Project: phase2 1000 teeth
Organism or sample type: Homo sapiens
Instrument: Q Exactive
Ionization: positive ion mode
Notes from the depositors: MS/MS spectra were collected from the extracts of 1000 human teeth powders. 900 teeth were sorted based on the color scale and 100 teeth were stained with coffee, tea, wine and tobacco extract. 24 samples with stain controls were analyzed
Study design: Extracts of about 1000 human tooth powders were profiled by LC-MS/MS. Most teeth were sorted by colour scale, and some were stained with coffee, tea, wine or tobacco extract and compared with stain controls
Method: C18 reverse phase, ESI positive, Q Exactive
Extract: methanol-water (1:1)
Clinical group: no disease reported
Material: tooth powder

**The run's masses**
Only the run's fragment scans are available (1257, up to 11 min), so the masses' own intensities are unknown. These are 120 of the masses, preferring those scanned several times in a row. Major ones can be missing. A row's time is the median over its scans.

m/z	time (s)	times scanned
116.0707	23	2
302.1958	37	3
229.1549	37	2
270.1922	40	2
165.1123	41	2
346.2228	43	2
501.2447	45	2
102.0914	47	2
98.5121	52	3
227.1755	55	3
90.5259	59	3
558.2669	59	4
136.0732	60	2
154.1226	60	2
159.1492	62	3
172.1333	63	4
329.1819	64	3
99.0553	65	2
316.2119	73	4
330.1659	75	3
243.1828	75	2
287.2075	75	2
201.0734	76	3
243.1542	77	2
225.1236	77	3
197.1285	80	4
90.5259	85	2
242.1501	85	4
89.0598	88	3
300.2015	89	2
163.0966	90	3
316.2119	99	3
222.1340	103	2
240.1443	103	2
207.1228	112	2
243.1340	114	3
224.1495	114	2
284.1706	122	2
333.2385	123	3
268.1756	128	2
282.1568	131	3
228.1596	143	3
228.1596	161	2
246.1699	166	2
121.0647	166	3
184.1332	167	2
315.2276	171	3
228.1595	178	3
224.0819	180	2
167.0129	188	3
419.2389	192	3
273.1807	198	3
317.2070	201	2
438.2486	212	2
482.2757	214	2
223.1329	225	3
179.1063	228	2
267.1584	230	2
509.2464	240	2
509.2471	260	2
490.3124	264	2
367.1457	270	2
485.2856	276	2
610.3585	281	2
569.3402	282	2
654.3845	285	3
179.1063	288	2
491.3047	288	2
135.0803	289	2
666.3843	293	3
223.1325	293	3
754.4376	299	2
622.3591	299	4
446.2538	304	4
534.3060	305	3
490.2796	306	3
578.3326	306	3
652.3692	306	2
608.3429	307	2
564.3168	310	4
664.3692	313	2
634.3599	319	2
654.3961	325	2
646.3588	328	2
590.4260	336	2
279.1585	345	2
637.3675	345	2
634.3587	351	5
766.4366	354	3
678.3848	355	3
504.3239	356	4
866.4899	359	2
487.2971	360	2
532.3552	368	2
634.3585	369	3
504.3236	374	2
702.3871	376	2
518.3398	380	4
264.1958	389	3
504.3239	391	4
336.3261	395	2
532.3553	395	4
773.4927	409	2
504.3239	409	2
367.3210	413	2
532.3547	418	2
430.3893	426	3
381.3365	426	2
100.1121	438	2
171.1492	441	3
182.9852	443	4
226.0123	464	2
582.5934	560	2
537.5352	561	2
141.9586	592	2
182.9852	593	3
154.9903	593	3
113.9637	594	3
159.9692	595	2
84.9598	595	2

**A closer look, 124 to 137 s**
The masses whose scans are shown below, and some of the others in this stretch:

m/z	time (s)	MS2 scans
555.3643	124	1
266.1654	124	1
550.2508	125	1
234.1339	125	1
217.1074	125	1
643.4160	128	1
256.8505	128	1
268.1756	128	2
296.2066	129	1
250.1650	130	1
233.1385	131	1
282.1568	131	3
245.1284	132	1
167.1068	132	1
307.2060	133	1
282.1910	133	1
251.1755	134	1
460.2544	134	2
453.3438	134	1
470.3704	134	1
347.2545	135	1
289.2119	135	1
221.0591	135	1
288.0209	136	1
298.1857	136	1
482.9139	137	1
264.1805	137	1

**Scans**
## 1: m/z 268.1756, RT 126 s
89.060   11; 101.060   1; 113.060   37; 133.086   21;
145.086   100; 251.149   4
The ion is C11H26NO6+. Confidence 0.96.
Assigned peaks: m/z 89.060 C4H9O2+ loss of C7H17NO4 | m/z 113.060 C6H9O2+ | m/z 133.086 C6H13O3+ loss of C5H13NO3 | m/z 145.086 C7H13O3+ | m/z 251.149 C11H23O6+ loss of NH3

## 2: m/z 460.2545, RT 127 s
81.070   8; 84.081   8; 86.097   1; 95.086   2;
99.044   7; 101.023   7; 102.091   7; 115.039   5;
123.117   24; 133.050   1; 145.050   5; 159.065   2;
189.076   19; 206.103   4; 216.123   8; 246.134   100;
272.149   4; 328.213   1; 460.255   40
Likely formula C22H37NO9 ([M+H]+, ion C22H38NO9+). Confidence 0.87.
Ranked candidates for C22H37NO9 [M+H]+: 20% COC(=O)CCC(=O)OC1CC(C)(C)N(CCOC(=O)CCC(=O)OCCO)C(C)(C)C1 (in silico) | 80% something else
Assigned peaks: m/z 81.070 C6H9+ | m/z 84.081 C5H10N+ | m/z 99.044 C5H7O2+ | m/z 101.023 C4H5O3+ | m/z 102.091 C5H12NO+ | m/z 115.039 C5H7O3+ | m/z 123.117 C9H15+ | m/z 145.050 C6H9O4+ | m/z 189.076 C8H13O5+ | m/z 216.123 C10H18NO4+ | m/z 246.134 C11H20NO5+ | m/z 272.149 C13H22NO5+ loss of C9H16O4 | m/z 460.255 C22H38NO9+ precursor

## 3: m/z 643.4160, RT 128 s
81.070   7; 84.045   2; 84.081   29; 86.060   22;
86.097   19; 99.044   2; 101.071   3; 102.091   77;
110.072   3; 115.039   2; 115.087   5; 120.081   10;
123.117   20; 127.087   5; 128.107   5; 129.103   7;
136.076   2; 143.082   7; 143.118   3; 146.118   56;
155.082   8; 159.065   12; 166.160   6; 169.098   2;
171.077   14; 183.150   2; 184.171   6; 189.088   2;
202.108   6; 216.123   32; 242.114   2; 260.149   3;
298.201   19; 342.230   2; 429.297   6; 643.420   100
Best ion formula, uncertain: C33H59N2O10+. Confidence 0.59.
Assigned peaks: m/z 81.070 C6H9+ | m/z 84.081 C5H10N+ | m/z 86.060 C4H8NO+ | m/z 86.097 C5H12N+ | m/z 102.091 C5H12NO+ | m/z 115.087 C5H11N2O+ | m/z 120.081 C8H10N+ | m/z 123.117 C9H15+ | m/z 127.087 C6H11N2O+ | m/z 128.107 C7H14NO+ | m/z 129.103 C6H13N2O+ | m/z 143.082 C6H11N2O2+ | m/z 146.118 C7H16NO2+ | m/z 155.082 C7H11N2O2+ | m/z 159.065 C7H11O4+ | m/z 166.160 C11H20N+ | m/z 171.077 C7H11N2O3+ | m/z 184.171 C11H22NO+ | m/z 202.108 C9H16NO4+ | m/z 216.123 C10H18NO4+ | m/z 298.201 C16H28NO4+ | m/z 429.297 C22H41N2O6+ | m/z 643.420 C33H59N2O10+ precursor

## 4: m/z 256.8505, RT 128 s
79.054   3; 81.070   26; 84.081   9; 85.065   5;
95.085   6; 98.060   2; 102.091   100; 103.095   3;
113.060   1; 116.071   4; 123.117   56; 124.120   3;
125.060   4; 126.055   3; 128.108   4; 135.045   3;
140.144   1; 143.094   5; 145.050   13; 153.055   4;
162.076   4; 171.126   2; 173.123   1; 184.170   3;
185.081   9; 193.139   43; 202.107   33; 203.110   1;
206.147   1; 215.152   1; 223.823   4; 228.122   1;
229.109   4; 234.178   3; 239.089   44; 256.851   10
Unknown.

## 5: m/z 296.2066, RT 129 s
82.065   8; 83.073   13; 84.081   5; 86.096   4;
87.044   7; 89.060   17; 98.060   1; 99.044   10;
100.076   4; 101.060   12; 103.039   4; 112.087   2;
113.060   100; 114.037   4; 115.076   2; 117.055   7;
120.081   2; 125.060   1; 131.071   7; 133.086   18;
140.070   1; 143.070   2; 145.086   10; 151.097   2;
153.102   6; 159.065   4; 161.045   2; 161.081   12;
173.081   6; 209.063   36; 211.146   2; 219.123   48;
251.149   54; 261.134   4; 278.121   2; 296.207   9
Precursor loses C2H7N to 251.149. Formula candidates: C13H30NO6+, score 0.61. If C13H30NO6+: fragment formulas: 251.149 C11H23O6+, 219.123 C10H19O5+, 161.081 C7H13O4+, 159.065 C7H11O4+, 145.086 C7H13O3+, 133.086 C6H13O3+, 131.071 C6H11O3+, 117.055 C5H9O3+, 113.060 C6H9O2+, 103.039 C4H7O3+, 101.060 C5H9O2+, 99.044 C5H7O2+, 89.060 C4H9O2+, 87.044 C4H7O2+.

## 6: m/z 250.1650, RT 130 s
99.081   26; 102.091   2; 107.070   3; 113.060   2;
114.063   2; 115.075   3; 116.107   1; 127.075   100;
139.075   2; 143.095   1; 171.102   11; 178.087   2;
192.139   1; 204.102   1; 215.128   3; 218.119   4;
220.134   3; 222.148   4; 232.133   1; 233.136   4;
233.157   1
Likely formula C11H20O5 ([M+NH4]+, ion C11H24NO5+). Confidence 0.98.
Ranked candidates for C11H20O5 [M+NH4]+: 35% 2-(2-hydroxyethoxy)ethyl 6-oxoheptanoate, CC(=O)CCCCC(=O)OCCOCCO | 65% something else
Assigned peaks: m/z 99.081 C6H11O+ loss of C5H13NO4 | m/z 127.075 C7H11O2+ | m/z 171.102 C9H15O3+

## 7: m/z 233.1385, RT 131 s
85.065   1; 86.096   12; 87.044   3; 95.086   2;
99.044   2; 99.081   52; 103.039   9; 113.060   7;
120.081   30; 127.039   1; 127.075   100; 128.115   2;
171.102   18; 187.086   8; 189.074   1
Appears at about the same time as scan 6, and the two masses fit one molecule, C11H20O5, as [M+NH4]+ there and [M+H]+ here. Going by this scan only: Fragments with one fitting formula: 127.075 C7H11O2+, 120.081 C8H10N+, 113.060 C6H9O2+, 103.039 C4H7O3+, 99.081 C6H11O+, 86.096 C5H12N+. Commonly read as 120.081 (phenylalanine immonium), though other structures fit.

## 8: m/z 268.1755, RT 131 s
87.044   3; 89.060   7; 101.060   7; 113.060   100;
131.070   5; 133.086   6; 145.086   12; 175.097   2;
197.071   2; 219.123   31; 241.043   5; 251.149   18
Likely formula C11H22O6 ([M+NH4]+, ion C11H26NO6+). Confidence 0.99.
Assigned peaks: m/z 89.060 C4H9O2+ loss of C7H17NO4 | m/z 101.060 C5H9O2+ | m/z 113.060 C6H9O2+ | m/z 131.070 C6H11O3+ | m/z 133.086 C6H13O3+ loss of C5H13NO3 | m/z 145.086 C7H13O3+ | m/z 219.123 C10H19O5+ | m/z 251.149 C11H23O6+ loss of NH3

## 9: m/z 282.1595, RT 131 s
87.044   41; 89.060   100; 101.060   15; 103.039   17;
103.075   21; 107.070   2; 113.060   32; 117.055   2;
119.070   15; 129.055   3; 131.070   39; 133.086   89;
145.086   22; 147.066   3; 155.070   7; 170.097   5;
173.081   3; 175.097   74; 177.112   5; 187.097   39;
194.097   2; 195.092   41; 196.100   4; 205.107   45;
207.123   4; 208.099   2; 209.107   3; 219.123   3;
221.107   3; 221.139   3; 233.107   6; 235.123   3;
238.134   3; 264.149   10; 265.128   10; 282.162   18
Precursor loses H2O to 264.149. Fragments with one fitting formula: 170.097 C12H12N+, 145.086 C7H13O3+, 133.086 C6H13O3+, 131.070 C6H11O3+, 119.070 C5H11O3+, 103.075 C5H11O2+, 103.039 C4H7O3+, 101.060 C5H9O2+, 89.060 C4H9O2+, 87.044 C4H7O2+. Commonly read as 133.086 (polyethylene glycol unit), 89.060 (polyethylene glycol unit), though other structures fit.

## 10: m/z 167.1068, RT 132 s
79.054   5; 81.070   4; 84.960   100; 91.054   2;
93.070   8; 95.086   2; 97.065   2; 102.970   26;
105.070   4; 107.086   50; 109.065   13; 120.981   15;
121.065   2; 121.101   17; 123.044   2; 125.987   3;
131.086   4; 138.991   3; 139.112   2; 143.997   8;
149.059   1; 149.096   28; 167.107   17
Likely formula C10H14O2 ([M+H]+, ion C10H15O2+). Some main peaks are unassigned, so the spectrum may be mixed.

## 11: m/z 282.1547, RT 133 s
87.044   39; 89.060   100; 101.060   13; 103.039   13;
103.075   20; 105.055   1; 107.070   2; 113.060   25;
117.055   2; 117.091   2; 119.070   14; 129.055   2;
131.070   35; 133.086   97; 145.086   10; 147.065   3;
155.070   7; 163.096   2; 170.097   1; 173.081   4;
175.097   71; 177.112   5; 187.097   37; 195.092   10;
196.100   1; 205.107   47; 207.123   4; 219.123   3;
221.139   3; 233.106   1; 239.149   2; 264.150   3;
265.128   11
Best ion formula, uncertain: C11H24NO7+. Another ion of the same compound would help confirm this. Confidence 0.89.
Assigned peaks: m/z 87.044 C4H7O2+ loss of C7H17NO5 | m/z 89.060 C4H9O2+ loss of C7H15NO5 | m/z 101.060 C5H9O2+ loss of C6H15NO5 | m/z 103.039 C4H7O3+ loss of C7H17NO4 | m/z 103.075 C5H11O2+ loss of C6H13NO5 | m/z 113.060 C6H9O2+ | m/z 119.070 C5H11O3+ loss of C6H13NO4 | m/z 131.070 C6H11O3+ loss of C5H13NO4 | m/z 133.086 C6H13O3+ loss of C5H11NO4 | m/z 145.086 C7H13O3+ loss of C4H11NO4 | m/z 155.070 C8H11O3+ | m/z 173.081 C8H13O4+ | m/z 175.097 C8H15O4+ loss of C3H9NO3 | m/z 177.112 C8H17O4+ loss of C3H7NO3 | m/z 187.097 C9H15O4+ | m/z 205.107 C9H17O5+ loss of C2H7NO2 | m/z 207.123 C9H19O5+ loss of C2H5NO2 | m/z 265.128 C11H21O7+ loss of NH3

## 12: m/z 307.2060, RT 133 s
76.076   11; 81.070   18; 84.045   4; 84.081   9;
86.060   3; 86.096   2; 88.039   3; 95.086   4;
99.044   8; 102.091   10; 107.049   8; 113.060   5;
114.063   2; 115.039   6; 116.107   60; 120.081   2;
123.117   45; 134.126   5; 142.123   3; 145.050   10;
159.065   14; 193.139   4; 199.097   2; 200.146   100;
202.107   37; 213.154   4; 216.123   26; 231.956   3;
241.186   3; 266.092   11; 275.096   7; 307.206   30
Fragments with one fitting formula: 123.117 C9H15+, 116.107 C6H14NO+, 107.049 C7H7O+, 102.091 C5H12NO+, 99.044 C5H7O2+, 84.081 C5H10N+, 81.070 C6H9+, 76.076 C3H10NO+.

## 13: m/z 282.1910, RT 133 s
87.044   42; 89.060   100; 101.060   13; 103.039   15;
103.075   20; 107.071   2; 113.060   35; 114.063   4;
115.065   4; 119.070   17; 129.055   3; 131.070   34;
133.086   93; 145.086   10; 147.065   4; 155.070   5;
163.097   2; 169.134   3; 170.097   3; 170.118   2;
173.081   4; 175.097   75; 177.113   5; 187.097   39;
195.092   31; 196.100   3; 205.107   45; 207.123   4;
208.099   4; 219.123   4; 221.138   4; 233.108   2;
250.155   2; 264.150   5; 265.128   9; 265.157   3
The ion is C12H28NO6+. Confidence 1.00.
Assigned peaks: m/z 87.044 C4H7O2+ | m/z 89.060 C4H9O2+ loss of C8H19NO4 | m/z 101.060 C5H9O2+ | m/z 103.039 C4H7O3+ | m/z 103.075 C5H11O2+ loss of C7H17NO4 | m/z 113.060 C6H9O2+ | m/z 119.070 C5H11O3+ loss of C7H17NO3 | m/z 131.070 C6H11O3+ | m/z 133.086 C6H13O3+ loss of C6H15NO3 | m/z 145.086 C7H13O3+ | m/z 147.065 C6H11O4+ | m/z 155.070 C8H11O3+ | m/z 177.113 C8H17O4+ loss of C4H11NO2 | m/z 187.097 C9H15O4+ | m/z 205.107 C9H17O5+ | m/z 221.138 C10H21O5+ loss of C2H7NO

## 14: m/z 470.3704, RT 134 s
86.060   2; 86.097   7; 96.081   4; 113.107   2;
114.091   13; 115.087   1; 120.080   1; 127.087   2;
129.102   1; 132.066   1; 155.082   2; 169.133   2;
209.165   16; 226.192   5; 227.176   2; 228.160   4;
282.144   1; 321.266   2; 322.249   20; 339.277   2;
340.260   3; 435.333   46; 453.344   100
[M+NH4]+ of C24H44N4O4; best candidate, uncertain: O=C1CCCCCNC(=O)CCCCCNC(=O)CCCCCNC(=O)CCCCCN1. Confidence 0.63. Likely class: Lactams.
Ranked candidates for C24H44N4O4 [M+NH4]+: 63% O=C1CCCCCNC(=O)CCCCCNC(=O)CCCCCNC(=O)CCCCCN1 | 37% something else
Assigned peaks: m/z 86.097 C5H12N+ | m/z 96.081 C6H10N+ | m/z 114.091 C6H12NO+ | m/z 209.165 C12H21N2O+ | m/z 226.192 C12H24N3O+ | m/z 228.160 C12H22NO3+ | m/z 322.249 C18H32N3O2+ loss of C6H16N2O2 | m/z 435.333 C24H43N4O3+ loss of H2O + NH3 | m/z 453.344 C24H45N4O4+ loss of NH3

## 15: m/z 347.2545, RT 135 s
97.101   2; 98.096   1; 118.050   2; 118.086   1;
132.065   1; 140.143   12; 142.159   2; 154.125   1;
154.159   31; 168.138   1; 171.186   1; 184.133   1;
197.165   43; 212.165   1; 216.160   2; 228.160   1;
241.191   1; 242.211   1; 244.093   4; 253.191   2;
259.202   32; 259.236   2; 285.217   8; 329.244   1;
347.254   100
Likely formula C17H34N2O5 ([M+H]+, ion C17H35N2O5+). This scan alone may not settle the call. Confidence 0.75.
Assigned peaks: m/z 118.050 C4H8NO3+ | m/z 140.143 C9H18N+ | m/z 142.159 C9H20N+ | m/z 154.159 C10H20N+ loss of C7H15NO5 | m/z 197.165 C11H21N2O+ loss of C6H14O4 | m/z 216.160 C11H22NO3+ loss of C6H13NO2 | m/z 253.191 C14H25N2O2+ | m/z 259.202 C13H27N2O3+ loss of C4H8O2 | m/z 285.217 C15H29N2O3+ loss of C2H6O2 | m/z 347.254 C17H35N2O5+ precursor

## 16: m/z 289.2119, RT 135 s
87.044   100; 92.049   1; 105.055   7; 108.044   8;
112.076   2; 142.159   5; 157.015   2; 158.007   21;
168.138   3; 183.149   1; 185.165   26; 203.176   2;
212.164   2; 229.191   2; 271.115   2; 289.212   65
Likely formula C14H28N2O4 ([M+H]+, ion C14H29N2O4+). Confidence 0.84. Likely class: Carboxylic acids and derivatives.
Ranked candidates for C14H28N2O4 [M+H]+: 16% CC(=O)OCCOC(=O)NCCCCCCCCCN (in silico) | 84% something else
Assigned peaks: m/z 87.044 C4H7O2+ | m/z 105.055 C4H9O3+ loss of C10H20N2O | m/z 108.044 C6H6NO+ | m/z 142.159 C9H20N+ loss of C5H9NO4 | m/z 185.165 C10H21N2O+ loss of C4H8O3 | m/z 289.212 C14H29N2O4+ precursor

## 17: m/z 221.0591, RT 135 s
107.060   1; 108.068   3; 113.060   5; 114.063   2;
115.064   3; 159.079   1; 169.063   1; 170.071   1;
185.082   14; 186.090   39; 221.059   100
Best ion formula, uncertain: C10H10ClN4+. Confidence 0.64.
Ranked candidates for C10H9ClN4 [M+H]+: 12% 4-N-(6-chloropyridazin-3-yl)benzene-1,4-diamine, Nc1ccc(Nc2ccc(Cl)nn2)cc1 | 3% Nc1ccc(Nc2nccc(Cl)n2)cc1 (in silico) | 85% something else
Assigned peaks: m/z 185.082 C10H9N4+ loss of HCl | m/z 186.090 C10H10N4+• | m/z 221.059 C10H10ClN4+ precursor

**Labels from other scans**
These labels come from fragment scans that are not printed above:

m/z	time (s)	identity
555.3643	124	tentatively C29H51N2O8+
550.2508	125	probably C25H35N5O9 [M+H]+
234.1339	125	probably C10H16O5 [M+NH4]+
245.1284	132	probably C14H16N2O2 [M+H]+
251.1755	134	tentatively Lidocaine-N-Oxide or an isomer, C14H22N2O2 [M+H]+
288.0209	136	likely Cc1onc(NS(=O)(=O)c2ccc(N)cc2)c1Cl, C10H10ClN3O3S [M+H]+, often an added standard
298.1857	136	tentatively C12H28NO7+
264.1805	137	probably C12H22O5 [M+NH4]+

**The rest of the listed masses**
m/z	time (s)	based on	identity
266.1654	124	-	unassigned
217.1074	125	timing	probably [M+H]+ of the molecule that gives 234.1339 (C10H16O5)
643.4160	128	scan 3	tentatively C33H59N2O10+
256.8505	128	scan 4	unassigned
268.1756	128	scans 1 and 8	probably C11H22O6 [M+NH4]+
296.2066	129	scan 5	unassigned
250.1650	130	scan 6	probably C11H20O5 [M+NH4]+
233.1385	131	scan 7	unassigned
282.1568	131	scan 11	tentatively C11H24NO7+
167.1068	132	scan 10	probably C10H14O2 [M+H]+ (the spectrum may be mixed)
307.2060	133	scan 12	unassigned
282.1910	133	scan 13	C12H28NO6+
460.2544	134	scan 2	probably C22H37NO9 [M+H]+
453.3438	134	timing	probably [M+H]+ of the molecule that gives 470.3704 (tentatively O=C1CCCCCNC(=O)CCCCCNC(=O)CCCCCNC(=O)CCCCCN1), usually a lab contaminant
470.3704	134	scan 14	tentatively O=C1CCCCCNC(=O)CCCCCNC(=O)CCCCCNC(=O)CCCCCN1, C24H44N4O4 [M+NH4]+, usually a lab contaminant
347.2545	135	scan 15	probably C17H34N2O5 [M+H]+
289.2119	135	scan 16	probably C14H28N2O4 [M+H]+
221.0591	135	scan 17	tentatively C10H10ClN4+
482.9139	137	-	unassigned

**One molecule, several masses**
- At 125 s, 2 masses probably come from one molecule, C10H16O5: 234.1339 [M+NH4]+ and 217.1074 [M+H]+.
- At 134 s, 2 masses probably come from one molecule, tentatively O=C1CCCCCNC(=O)CCCCCNC(=O)CCCCCNC(=O)CCCCCN1 (C24H44N4O4), usually a lab contaminant: 470.3704 [M+NH4]+ and 453.3438 [M+H]+.